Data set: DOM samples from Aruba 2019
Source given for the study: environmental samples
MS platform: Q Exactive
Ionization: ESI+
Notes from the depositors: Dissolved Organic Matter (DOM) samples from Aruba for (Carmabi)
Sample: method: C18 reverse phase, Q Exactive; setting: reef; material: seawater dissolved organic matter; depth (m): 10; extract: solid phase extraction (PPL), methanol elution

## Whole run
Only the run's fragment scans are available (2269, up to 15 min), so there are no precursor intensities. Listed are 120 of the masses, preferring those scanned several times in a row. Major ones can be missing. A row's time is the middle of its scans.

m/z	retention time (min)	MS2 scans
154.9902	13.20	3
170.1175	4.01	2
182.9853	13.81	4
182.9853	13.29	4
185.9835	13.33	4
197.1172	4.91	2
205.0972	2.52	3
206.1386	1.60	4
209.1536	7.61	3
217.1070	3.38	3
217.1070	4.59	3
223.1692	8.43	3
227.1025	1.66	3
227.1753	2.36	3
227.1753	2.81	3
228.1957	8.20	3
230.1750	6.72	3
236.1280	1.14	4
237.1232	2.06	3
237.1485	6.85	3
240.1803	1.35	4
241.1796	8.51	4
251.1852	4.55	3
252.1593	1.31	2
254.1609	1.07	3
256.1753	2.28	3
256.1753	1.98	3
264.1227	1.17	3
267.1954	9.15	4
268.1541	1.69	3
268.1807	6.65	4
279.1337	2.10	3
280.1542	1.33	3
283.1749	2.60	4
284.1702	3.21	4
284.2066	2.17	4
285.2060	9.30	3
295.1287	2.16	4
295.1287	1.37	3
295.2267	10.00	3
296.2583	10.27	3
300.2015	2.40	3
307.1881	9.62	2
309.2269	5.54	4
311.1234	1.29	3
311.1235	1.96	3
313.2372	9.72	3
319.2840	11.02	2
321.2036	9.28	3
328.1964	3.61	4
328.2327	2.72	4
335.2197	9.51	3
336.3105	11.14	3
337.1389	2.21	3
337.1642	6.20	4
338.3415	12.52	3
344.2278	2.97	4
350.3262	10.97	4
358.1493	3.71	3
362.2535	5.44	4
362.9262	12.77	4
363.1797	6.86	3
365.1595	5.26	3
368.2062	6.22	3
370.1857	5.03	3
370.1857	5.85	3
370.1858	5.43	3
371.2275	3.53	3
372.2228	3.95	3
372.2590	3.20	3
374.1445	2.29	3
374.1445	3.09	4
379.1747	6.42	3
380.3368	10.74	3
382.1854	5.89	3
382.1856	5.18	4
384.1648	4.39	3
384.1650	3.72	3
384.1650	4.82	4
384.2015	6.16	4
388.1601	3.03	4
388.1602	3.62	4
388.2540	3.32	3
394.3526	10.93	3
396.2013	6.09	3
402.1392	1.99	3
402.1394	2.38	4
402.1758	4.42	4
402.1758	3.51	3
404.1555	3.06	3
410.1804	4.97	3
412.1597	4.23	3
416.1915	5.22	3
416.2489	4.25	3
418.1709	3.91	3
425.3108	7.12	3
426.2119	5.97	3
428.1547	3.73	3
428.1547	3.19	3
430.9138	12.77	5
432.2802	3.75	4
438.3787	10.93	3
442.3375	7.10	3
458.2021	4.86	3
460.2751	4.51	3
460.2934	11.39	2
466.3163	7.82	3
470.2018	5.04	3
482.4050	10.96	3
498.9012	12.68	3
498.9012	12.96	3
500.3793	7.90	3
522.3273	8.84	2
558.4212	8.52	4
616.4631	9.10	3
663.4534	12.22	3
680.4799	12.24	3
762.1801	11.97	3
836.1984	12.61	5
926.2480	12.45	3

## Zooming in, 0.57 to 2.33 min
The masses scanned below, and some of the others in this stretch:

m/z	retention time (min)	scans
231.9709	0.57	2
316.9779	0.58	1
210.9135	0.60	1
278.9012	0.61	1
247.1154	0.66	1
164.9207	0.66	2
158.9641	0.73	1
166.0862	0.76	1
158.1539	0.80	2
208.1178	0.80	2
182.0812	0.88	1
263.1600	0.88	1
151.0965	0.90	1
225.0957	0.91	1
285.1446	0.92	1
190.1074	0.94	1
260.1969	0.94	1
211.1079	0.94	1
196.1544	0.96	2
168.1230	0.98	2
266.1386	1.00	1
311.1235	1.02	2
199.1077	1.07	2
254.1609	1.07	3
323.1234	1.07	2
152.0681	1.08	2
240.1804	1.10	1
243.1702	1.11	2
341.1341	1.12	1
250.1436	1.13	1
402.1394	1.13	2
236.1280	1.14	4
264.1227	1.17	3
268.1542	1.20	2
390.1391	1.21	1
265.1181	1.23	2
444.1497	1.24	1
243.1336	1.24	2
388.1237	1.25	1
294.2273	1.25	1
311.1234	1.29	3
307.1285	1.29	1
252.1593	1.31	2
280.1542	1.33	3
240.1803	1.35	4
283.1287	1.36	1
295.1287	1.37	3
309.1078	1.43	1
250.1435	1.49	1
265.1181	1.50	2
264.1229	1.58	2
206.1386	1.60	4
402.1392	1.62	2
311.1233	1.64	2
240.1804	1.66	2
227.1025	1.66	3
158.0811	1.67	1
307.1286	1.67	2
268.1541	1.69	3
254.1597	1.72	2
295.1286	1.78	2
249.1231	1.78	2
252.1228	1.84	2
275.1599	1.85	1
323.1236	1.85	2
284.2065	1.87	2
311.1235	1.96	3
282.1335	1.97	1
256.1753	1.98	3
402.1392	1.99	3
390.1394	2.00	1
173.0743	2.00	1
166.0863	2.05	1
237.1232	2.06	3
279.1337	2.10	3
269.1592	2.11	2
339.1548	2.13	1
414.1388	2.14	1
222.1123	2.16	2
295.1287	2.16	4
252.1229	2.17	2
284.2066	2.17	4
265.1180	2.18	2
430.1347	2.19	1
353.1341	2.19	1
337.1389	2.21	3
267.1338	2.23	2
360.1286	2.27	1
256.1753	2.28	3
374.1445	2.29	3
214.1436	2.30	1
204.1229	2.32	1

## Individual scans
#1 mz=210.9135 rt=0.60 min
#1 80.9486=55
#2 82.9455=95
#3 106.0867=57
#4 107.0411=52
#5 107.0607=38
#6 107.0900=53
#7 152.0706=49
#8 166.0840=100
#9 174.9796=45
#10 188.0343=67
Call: Not annotated.

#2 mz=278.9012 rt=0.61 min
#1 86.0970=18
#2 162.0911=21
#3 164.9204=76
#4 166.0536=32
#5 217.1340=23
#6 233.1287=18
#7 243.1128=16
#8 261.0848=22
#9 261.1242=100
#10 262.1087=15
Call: No confident match or formula.

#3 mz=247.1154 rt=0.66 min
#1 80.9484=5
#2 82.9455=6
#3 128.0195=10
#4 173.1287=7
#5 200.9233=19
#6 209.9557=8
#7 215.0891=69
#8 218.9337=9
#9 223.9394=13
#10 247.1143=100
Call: Precursor loses CH4O to 215.0891. Low-mass fragments fit 173.1287 C8H17N2O2+.

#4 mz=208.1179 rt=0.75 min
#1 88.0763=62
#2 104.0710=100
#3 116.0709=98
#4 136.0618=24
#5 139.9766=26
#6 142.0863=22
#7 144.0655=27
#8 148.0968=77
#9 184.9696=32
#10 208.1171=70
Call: The ion is C8H18NO5+.
Peaks: m/z 88.0763 C4H10NO+ | m/z 104.0710 C4H10NO2+ | m/z 116.0709 C5H10NO2+ (C3H8O3 lost) | m/z 142.0863 C7H12NO2+ | m/z 144.0655 C6H10NO3+ | m/z 148.0968 C6H14NO3+ (C2H4O2 lost) | m/z 208.1171 C8H18NO5+ (precursor)

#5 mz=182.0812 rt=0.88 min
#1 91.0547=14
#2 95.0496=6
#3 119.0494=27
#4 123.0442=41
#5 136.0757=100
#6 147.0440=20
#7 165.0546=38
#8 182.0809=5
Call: C9H11NO3, seen as [M+H]+. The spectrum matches Tyrosine, NC(Cc1ccc(O)cc1)C(=O)O (MSI level 2).
Peaks: m/z 91.0547 C7H7+ (C2H5NO3 lost) | m/z 95.0496 C6H7O+ (C3H5NO2 lost) | m/z 119.0494 C8H7O+ (CH5NO2 lost) | m/z 123.0442 C7H7O2+ (C2H5NO lost) | m/z 136.0757 C8H10NO+ (CH2O2 lost) | m/z 147.0440 C9H7O2+ (H2O + NH3 lost) | m/z 165.0546 C9H9O3+ (NH3 lost) | m/z 182.0809 C9H12NO3+ (precursor)

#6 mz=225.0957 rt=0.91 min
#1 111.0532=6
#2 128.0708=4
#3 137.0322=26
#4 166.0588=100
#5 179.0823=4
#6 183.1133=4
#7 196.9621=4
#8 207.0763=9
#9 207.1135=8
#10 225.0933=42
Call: C7H14N4NaO3+; most likely C7H14N4O3 as [M+Na]+. No structure assigned.
Peaks: m/z 111.0532 C3H8N2NaO+ | m/z 137.0322 C4H6N2NaO2+ (C3H8N2O lost) | m/z 166.0588 C5H9N3NaO2+ (C2H5NO lost)

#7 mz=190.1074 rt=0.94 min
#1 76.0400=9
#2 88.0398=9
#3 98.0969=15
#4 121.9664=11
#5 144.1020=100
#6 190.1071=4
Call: The ion is C8H16NO4+. Class: Carboxylic acids and derivatives.
Peaks: m/z 76.0400 C2H6NO2+ | m/z 88.0398 C3H6NO2+ | m/z 98.0969 C6H12N+ (C2H4O4 lost) | m/z 144.1020 C7H14NO2+ (CH2O2 lost) | m/z 190.1071 C8H16NO4+ (precursor)

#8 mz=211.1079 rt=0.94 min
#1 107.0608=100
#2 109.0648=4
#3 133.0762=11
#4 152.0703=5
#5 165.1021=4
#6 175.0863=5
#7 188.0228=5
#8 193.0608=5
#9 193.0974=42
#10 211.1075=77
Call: Tentative composition C10H15N2O3+.
Peaks: m/z 107.0608 C6H7N2+ | m/z 133.0762 C8H9N2+ (C2H6O3 lost) | m/z 152.0703 C8H10NO2+ (C2H5NO lost) | m/z 175.0863 C10H11N2O+ (2 H2O lost) | m/z 193.0974 C10H13N2O2+ (H2O lost) | m/z 211.1075 C10H15N2O3+ (precursor)

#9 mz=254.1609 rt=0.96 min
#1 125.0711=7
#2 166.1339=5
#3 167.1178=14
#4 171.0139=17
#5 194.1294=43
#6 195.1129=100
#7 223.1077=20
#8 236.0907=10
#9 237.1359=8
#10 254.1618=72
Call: C11H20N5O2+; most likely C11H19N5O2 as [M+H]+. No structure assigned. Class: Carboxylic acids and derivatives.
Peaks: m/z 125.0711 C6H9N2O+ | m/z 166.1339 C9H16N3+ (C2H4N2O2 lost) | m/z 167.1178 C9H15N2O+ (C2H5N3O lost) | m/z 194.1294 C10H16N3O+ (CH4N2O lost) | m/z 195.1129 C10H15N2O2+ (CH5N3 lost) | m/z 237.1359 C11H17N4O2+ (NH3 lost) | m/z 254.1618 C11H20N5O2+ (precursor)
Candidates for C11H19N5O2 [M+H]+, with the chance of each: Verpacamide A, NC(N)=NCCCC1NC(=O)C2CCCN2C1=O 0.34 | none of these 0.66

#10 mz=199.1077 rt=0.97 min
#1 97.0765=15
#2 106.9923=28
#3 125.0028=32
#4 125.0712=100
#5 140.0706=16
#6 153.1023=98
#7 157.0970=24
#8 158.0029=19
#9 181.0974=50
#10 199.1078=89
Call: The ion is C9H15N2O3+.
Peaks: m/z 97.0765 C5H9N2+ | m/z 125.0712 C6H9N2O+ (C3H6O2 lost) | m/z 140.0706 C7H10NO2+ (C2H5NO lost) | m/z 153.1023 C8H13N2O+ (CH2O2 lost) | m/z 157.0970 C7H13N2O2+ (C2H2O lost) | m/z 181.0974 C9H13N2O2+ (H2O lost) | m/z 199.1078 C9H15N2O3+ (precursor)

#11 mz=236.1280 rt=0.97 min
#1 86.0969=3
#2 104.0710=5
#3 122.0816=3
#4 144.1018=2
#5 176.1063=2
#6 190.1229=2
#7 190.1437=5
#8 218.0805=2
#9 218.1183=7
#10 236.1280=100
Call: The ion is C13H18NO3+.
Peaks: m/z 86.0969 C5H12N+ | m/z 104.0710 C4H10NO2+ | m/z 122.0816 C4H12NO3+ | m/z 144.1018 C7H14NO2+ (C6H4O lost) | m/z 190.1229 C12H16NO+ (CH2O2 lost) | m/z 218.1183 C13H16NO2+ (H2O lost) | m/z 236.1280 C13H18NO3+ (precursor)

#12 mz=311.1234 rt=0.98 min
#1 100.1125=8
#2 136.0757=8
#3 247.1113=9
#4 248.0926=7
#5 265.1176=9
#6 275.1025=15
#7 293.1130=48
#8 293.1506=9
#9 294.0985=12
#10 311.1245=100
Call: C14H19N2O6+; most likely C14H18N2O6 as [M+H]+. No structure assigned.
Peaks: m/z 100.1125 C6H14N+ | m/z 136.0757 C8H10NO+ | m/z 248.0926 C13H14NO4+ (CH5NO2 lost) | m/z 275.1025 C14H15N2O4+ (2 H2O lost) | m/z 293.1130 C14H17N2O5+ (H2O lost) | m/z 294.0985 C14H16NO6+ (NH3 lost) | m/z 311.1245 C14H19N2O6+ (precursor)

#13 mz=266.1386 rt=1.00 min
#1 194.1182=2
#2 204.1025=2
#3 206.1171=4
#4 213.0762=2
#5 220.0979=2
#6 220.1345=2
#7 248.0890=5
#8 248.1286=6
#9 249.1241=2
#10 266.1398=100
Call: The ion is C14H20NO4+.
Peaks: m/z 194.1182 C11H16NO2+ (C3H4O2 lost) | m/z 204.1025 C12H14NO2+ (C2H6O2 lost) | m/z 206.1171 C12H16NO2+ (C2H4O2 lost) | m/z 220.0979 C12H14NO3+ (C2H6O lost) | m/z 220.1345 C13H18NO2+ (CH2O2 lost) | m/z 248.1286 C14H18NO3+ (H2O lost) | m/z 266.1398 C14H20NO4+ (precursor)

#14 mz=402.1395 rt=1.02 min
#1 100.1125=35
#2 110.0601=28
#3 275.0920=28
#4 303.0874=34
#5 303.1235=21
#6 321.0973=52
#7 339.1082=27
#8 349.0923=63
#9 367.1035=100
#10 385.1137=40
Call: The ion is C17H24NO10+.
Peaks: m/z 275.0920 C15H15O5+ | m/z 303.0874 C16H15O6+ | m/z 321.0973 C16H17O7+ | m/z 339.1082 C16H19O8+ (CH5NO2 lost) | m/z 349.0923 C17H17O8+ (2 H2O + NH3 lost) | m/z 367.1035 C17H19O9+ (H2O + NH3 lost) | m/z 385.1137 C17H21O10+ (NH3 lost)

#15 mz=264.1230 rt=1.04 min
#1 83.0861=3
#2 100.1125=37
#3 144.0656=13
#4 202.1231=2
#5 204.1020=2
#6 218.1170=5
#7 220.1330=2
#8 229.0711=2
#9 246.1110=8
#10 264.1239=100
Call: The ion is C14H18NO4+.
Peaks: m/z 83.0861 C6H11+ | m/z 100.1125 C6H14N+ | m/z 144.0656 C6H10NO3+ | m/z 202.1231 C13H16NO+ (CH2O3 lost) | m/z 204.1020 C12H14NO2+ (C2H4O2 lost) | m/z 220.1330 C13H18NO2+ (CO2 lost) | m/z 264.1239 C14H18NO4+ (precursor)

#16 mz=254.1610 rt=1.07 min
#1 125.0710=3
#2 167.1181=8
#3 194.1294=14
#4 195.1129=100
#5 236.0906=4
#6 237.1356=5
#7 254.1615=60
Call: The ion is C11H20N5O2+.
Peaks: m/z 167.1181 C9H15N2O+ (C2H5N3O lost) | m/z 194.1294 C10H16N3O+ (CH4N2O lost) | m/z 195.1129 C10H15N2O2+ (CH5N3 lost) | m/z 237.1356 C11H17N4O2+ (NH3 lost) | m/z 254.1615 C11H20N5O2+ (precursor)

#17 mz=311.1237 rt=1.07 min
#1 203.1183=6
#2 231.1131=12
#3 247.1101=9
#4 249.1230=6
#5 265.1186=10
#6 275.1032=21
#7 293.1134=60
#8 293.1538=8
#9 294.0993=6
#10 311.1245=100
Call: C14H19N2O6+; most likely C14H18N2O6 as [M+H]+. No structure assigned.
Peaks: m/z 203.1183 C12H15N2O+ | m/z 231.1131 C13H15N2O2+ (CH4O4 lost) | m/z 249.1230 C13H17N2O3+ (CH2O3 lost) | m/z 265.1186 C13H17N2O4+ (CH2O2 lost) | m/z 275.1032 C14H15N2O4+ (2 H2O lost) | m/z 293.1134 C14H17N2O5+ (H2O lost) | m/z 311.1245 C14H19N2O6+ (precursor)

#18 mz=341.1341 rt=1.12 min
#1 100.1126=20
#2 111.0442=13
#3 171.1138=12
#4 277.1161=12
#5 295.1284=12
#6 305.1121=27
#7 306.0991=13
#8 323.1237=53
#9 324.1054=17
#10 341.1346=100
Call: The ion is C15H21N2O7+.
Peaks: m/z 100.1126 C6H14N+ | m/z 111.0442 C6H7O2+ | m/z 171.1138 C8H15N2O2+ | m/z 323.1237 C15H19N2O6+ (H2O lost) | m/z 341.1346 C15H21N2O7+ (precursor)

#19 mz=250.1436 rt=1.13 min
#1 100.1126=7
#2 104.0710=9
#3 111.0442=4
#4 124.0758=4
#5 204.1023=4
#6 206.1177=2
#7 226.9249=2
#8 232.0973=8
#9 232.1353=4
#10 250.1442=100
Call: The ion is C14H20NO3+.
Peaks: m/z 100.1126 C6H14N+ | m/z 104.0710 C4H10NO2+ | m/z 111.0442 C6H7O2+ | m/z 124.0758 C7H10NO+ | m/z 204.1023 C12H14NO2+ (C2H6O lost) | m/z 206.1177 C12H16NO2+ (C2H4O lost) | m/z 250.1442 C14H20NO3+ (precursor)

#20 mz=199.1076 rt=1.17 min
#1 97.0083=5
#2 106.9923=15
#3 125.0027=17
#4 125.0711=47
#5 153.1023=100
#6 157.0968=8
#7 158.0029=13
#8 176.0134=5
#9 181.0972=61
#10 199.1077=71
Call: The ion is C9H15N2O3+.
Peaks: m/z 125.0711 C6H9N2O+ (C3H6O2 lost) | m/z 153.1023 C8H13N2O+ (CH2O2 lost) | m/z 157.0968 C7H13N2O2+ (C2H2O lost) | m/z 181.0972 C9H13N2O2+ (H2O lost) | m/z 199.1077 C9H15N2O3+ (precursor)

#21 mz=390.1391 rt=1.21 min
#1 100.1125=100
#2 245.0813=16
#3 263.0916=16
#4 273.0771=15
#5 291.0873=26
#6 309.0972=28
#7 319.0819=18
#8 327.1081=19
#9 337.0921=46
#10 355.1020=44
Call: The ion is C16H24NO10+.
Peaks: m/z 245.0813 C14H13O4+ | m/z 263.0916 C14H15O5+ | m/z 273.0771 C15H13O5+ | m/z 291.0873 C15H15O6+ | m/z 309.0972 C15H17O7+ | m/z 319.0819 C16H15O7+ | m/z 327.1081 C15H19O8+ (CH5NO2 lost) | m/z 337.0921 C16H17O8+ (2 H2O + NH3 lost)

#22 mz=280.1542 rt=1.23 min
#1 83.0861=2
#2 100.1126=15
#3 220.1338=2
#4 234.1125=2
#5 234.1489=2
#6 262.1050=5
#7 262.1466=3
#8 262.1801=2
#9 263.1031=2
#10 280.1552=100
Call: The ion is C15H22NO4+.
Peaks: m/z 83.0861 C6H11+ | m/z 100.1126 C6H14N+ | m/z 220.1338 C13H18NO2+ (C2H4O2 lost) | m/z 234.1125 C13H16NO3+ (C2H6O lost) | m/z 234.1489 C14H20NO2+ (CH2O2 lost) | m/z 280.1552 C15H22NO4+ (precursor)

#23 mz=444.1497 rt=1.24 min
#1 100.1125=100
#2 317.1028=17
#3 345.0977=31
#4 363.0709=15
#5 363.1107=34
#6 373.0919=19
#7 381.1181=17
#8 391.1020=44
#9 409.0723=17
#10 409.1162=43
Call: The ion is C19H26NO11+.
Peaks: m/z 317.1028 C17H17O6+ | m/z 345.0977 C18H17O7+ | m/z 363.0709 C17H15O9+ | m/z 373.0919 C19H17O8+ | m/z 381.1181 C18H21O9+ (CH5NO2 lost) | m/z 391.1020 C19H19O9+ (2 H2O + NH3 lost)

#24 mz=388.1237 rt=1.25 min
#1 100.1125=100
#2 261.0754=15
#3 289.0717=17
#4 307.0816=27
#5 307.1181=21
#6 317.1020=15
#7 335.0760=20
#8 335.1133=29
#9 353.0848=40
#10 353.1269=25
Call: The ion is C16H22NO10+.
Peaks: m/z 261.0754 C14H13O5+ | m/z 289.0717 C15H13O6+ | m/z 307.0816 C15H15O7+ | m/z 335.0760 C16H15O8+ (2 H2O + NH3 lost)

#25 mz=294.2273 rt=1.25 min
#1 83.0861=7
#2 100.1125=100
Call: C14H32NO5+; most likely C14H31NO5 as [M+H]+. No structure assigned. Class: Organooxygen compounds.
Peaks: m/z 83.0861 C6H11+ | m/z 100.1125 C6H14N+
Candidates for C14H31NO5 [M+H]+, with the chance of each: NCCCCCCOCCOCCOCCOCCO (in silico) 0.14 | none of these 0.86

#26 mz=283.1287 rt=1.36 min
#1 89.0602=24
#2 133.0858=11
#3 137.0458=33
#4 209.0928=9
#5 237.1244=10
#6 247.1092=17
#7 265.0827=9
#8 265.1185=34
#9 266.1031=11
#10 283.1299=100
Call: Tentative composition C13H19N2O5+.
Peaks: m/z 89.0602 C4H9O2+ | m/z 133.0858 C6H13O3+ | m/z 209.0928 C10H13N2O3+ (C3H6O2 lost) | m/z 237.1244 C12H17N2O3+ (CH2O2 lost) | m/z 247.1092 C13H15N2O3+ (2 H2O lost) | m/z 265.1185 C13H17N2O4+ (H2O lost) | m/z 266.1031 C13H16NO5+ (NH3 lost) | m/z 283.1299 C13H19N2O5+ (precursor)

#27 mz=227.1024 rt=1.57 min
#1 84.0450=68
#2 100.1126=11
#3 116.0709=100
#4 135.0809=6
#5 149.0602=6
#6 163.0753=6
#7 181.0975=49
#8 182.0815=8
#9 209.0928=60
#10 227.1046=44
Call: C10H15N2O4+; most likely C10H14N2O4 as [M+H]+. No structure assigned.
Peaks: m/z 84.0450 C4H6NO+ | m/z 116.0709 C5H10NO2+ | m/z 135.0809 C9H11O+ (CH4N2O3 lost) | m/z 149.0602 C9H9O2+ (CH6N2O2 lost) | m/z 181.0975 C9H13N2O2+ (CH2O2 lost) | m/z 182.0815 C9H12NO3+ (CH3NO lost) | m/z 209.0928 C10H13N2O3+ (H2O lost) | m/z 227.1046 C10H15N2O4+ (precursor)

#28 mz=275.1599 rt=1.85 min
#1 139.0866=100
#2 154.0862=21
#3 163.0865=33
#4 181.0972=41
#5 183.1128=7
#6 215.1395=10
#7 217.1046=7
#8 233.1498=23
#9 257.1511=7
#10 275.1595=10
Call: The ion is C12H23N2O5+.
Peaks: m/z 139.0866 C7H11N2O+ | m/z 154.0862 C8H12NO2+ | m/z 163.0865 C9H11N2O+ | m/z 181.0972 C9H13N2O2+ | m/z 183.1128 C9H15N2O2+ (C3H8O3 lost) | m/z 215.1395 C10H19N2O3+ (C2H4O2 lost) | m/z 233.1498 C10H21N2O4+ (C2H2O lost) | m/z 257.1511 C12H21N2O4+ (H2O lost) | m/z 275.1595 C12H23N2O5+ (precursor)

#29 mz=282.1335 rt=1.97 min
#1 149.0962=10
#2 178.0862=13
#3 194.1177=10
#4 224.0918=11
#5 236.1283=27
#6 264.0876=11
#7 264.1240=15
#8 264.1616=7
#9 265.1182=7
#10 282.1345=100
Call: C14H20NO5+; most likely C14H19NO5 as [M+H]+. No structure assigned.
Peaks: m/z 149.0962 C10H13O+ | m/z 178.0862 C10H12NO2+ | m/z 194.1177 C11H16NO2+ (C3H4O3 lost) | m/z 224.0918 C11H14NO4+ (C3H6O lost) | m/z 236.1283 C13H18NO3+ (CH2O2 lost) | m/z 264.1240 C14H18NO4+ (H2O lost) | m/z 282.1345 C14H20NO5+ (precursor)
Candidates for C14H19NO5 [M+H]+, with the chance of each: CC(=O)C=CC=C(C)C1CNC(C(=O)O)C1CC(=O)O (in silico) 0.22 | none of these 0.78

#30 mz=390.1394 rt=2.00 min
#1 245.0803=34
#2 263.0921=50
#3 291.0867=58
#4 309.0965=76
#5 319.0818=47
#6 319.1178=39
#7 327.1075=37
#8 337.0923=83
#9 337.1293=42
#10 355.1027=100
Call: C16H24NO10+; most likely C16H20O10 as [M+NH4]+. No structure assigned.
Peaks: m/z 263.0921 C14H15O5+ | m/z 291.0867 C15H15O6+ | m/z 319.0818 C16H15O7+ | m/z 327.1075 C15H19O8+ (CH5NO2 lost) | m/z 337.0923 C16H17O8+ (2 H2O + NH3 lost) | m/z 355.1027 C16H19O9+ (H2O + NH3 lost)

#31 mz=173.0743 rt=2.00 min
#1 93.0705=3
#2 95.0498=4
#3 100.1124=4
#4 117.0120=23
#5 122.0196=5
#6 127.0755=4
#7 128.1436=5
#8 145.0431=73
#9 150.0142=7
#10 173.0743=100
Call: C7H13N2OS+; most likely C7H12N2OS as [M+H]+. No structure assigned.
Peaks: m/z 93.0705 C7H9+ (H4N2OS lost) | m/z 95.0498 C6H7O+ (CH6N2S lost) | m/z 117.0120 C3H5N2OS+ (C4H8 lost) | m/z 145.0431 C5H9N2OS+ (C2H4 lost) | m/z 173.0743 C7H13N2OS+ (precursor)

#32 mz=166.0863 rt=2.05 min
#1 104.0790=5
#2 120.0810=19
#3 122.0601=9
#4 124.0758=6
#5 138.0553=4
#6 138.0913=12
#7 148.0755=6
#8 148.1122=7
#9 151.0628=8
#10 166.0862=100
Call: The ion is C9H12NO2+.
Peaks: m/z 120.0810 C8H10N+ (CH2O2 lost) | m/z 122.0601 C7H8NO+ (C2H4O lost) | m/z 124.0758 C7H10NO+ (C2H2O lost) | m/z 138.0553 C7H8NO2+ (C2H4 lost) | m/z 138.0913 C8H12NO+ (CO lost) | m/z 148.0755 C9H10NO+ (H2O lost) | m/z 151.0628 C8H9NO2+• | m/z 166.0862 C9H12NO2+ (precursor)

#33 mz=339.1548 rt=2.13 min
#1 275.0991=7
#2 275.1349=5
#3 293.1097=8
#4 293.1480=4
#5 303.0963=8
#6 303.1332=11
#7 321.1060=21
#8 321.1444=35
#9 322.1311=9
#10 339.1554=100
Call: The ion is C16H23N2O6+.

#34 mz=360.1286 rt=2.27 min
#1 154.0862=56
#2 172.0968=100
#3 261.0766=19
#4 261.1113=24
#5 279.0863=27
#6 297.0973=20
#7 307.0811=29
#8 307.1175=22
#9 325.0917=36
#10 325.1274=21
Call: The ion is C15H22NO9+.
Peaks: m/z 154.0862 C8H12NO2+ | m/z 172.0968 C8H14NO3+ | m/z 261.0766 C14H13O5+ | m/z 279.0863 C14H15O6+ | m/z 297.0973 C14H17O7+ (CH5NO2 lost) | m/z 307.0811 C15H15O7+ (2 H2O + NH3 lost) | m/z 325.0917 C15H17O8+ (H2O + NH3 lost)

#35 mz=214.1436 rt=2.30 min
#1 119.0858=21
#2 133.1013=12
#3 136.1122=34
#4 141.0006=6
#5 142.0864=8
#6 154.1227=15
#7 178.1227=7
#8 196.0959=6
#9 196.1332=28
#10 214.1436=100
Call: The ion is C11H20NO3+.
Peaks: m/z 119.0858 C9H11+ | m/z 133.1013 C10H13+ | m/z 136.1122 C9H14N+ (C2H6O3 lost) | m/z 142.0864 C7H12NO2+ (C4H8O lost) | m/z 154.1227 C9H16NO+ (C2H4O2 lost) | m/z 178.1227 C11H16NO+ (2 H2O lost) | m/z 196.1332 C11H18NO2+ (H2O lost) | m/z 214.1436 C11H20NO3+ (precursor)

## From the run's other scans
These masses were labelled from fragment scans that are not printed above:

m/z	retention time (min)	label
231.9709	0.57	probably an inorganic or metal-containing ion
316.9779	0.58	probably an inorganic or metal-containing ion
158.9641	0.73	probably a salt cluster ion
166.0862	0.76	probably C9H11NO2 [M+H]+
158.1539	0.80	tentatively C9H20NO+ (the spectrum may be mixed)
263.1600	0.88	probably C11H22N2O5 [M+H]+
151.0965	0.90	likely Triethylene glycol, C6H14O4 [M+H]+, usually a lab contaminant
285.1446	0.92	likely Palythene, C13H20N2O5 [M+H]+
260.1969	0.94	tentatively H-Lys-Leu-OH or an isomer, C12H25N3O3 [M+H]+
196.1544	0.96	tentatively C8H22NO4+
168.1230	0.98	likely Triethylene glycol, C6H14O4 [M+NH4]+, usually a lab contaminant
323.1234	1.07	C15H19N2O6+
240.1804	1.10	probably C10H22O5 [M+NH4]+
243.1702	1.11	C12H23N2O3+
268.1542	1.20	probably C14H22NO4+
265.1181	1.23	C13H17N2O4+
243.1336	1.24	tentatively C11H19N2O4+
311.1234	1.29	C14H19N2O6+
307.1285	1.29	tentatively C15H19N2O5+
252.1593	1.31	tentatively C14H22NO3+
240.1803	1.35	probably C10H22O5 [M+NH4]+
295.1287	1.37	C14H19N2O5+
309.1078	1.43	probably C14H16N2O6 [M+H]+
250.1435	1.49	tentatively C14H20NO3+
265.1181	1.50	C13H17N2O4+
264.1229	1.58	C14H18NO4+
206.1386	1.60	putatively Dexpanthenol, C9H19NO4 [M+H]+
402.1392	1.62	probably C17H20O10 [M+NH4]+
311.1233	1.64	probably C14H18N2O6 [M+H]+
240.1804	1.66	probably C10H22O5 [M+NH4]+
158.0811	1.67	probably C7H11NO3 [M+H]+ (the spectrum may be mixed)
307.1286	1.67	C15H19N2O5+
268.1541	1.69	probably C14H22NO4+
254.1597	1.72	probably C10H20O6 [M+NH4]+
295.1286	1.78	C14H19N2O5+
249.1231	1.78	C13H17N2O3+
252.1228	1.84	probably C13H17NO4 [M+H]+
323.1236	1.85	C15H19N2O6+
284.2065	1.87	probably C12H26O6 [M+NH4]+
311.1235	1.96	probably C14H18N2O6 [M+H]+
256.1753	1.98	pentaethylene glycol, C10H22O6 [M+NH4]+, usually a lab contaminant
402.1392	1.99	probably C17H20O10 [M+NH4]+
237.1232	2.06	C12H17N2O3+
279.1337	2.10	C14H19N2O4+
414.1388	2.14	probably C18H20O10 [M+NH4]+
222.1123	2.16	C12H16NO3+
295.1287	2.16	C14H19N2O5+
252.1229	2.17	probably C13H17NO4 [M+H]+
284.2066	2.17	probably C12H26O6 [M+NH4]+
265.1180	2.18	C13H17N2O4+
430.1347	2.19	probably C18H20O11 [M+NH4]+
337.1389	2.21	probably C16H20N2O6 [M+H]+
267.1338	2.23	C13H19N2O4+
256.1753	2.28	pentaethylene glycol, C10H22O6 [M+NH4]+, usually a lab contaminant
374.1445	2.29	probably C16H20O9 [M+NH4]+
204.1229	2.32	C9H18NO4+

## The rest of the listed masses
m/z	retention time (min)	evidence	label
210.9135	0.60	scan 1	unknown
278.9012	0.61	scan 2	unknown
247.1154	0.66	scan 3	unknown
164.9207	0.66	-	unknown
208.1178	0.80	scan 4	C8H18NO5+
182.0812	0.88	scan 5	putatively Tyrosine, C9H11NO3 [M+H]+
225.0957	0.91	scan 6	probably C7H14N4O3 [M+Na]+
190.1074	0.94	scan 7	C8H16NO4+
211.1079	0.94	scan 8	tentatively C10H15N2O3+
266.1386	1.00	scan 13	C14H20NO4+
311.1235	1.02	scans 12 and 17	probably C14H18N2O6 [M+H]+
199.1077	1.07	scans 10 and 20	C9H15N2O3+
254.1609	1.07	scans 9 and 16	probably C11H19N5O2 [M+H]+
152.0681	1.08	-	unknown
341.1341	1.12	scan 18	C15H21N2O7+
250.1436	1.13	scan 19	C14H20NO3+
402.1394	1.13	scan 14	C17H24NO10+
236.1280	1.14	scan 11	C13H18NO3+
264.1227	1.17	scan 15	C14H18NO4+
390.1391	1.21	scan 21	C16H24NO10+
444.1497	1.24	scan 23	C19H26NO11+
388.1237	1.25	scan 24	C16H22NO10+
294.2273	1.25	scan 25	probably C14H31NO5 [M+H]+
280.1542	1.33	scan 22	C15H22NO4+
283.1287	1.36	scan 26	tentatively C13H19N2O5+
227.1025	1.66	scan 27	probably C10H14N2O4 [M+H]+
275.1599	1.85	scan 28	C12H23N2O5+
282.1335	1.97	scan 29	probably C14H19NO5 [M+H]+
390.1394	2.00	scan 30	probably C16H20O10 [M+NH4]+
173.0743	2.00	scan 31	probably C7H12N2OS [M+H]+
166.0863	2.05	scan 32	C9H12NO2+
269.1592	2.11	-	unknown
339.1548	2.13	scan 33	probably C16H23N2O6+
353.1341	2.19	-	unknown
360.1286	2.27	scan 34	C15H22NO9+
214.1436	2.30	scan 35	C11H20NO3+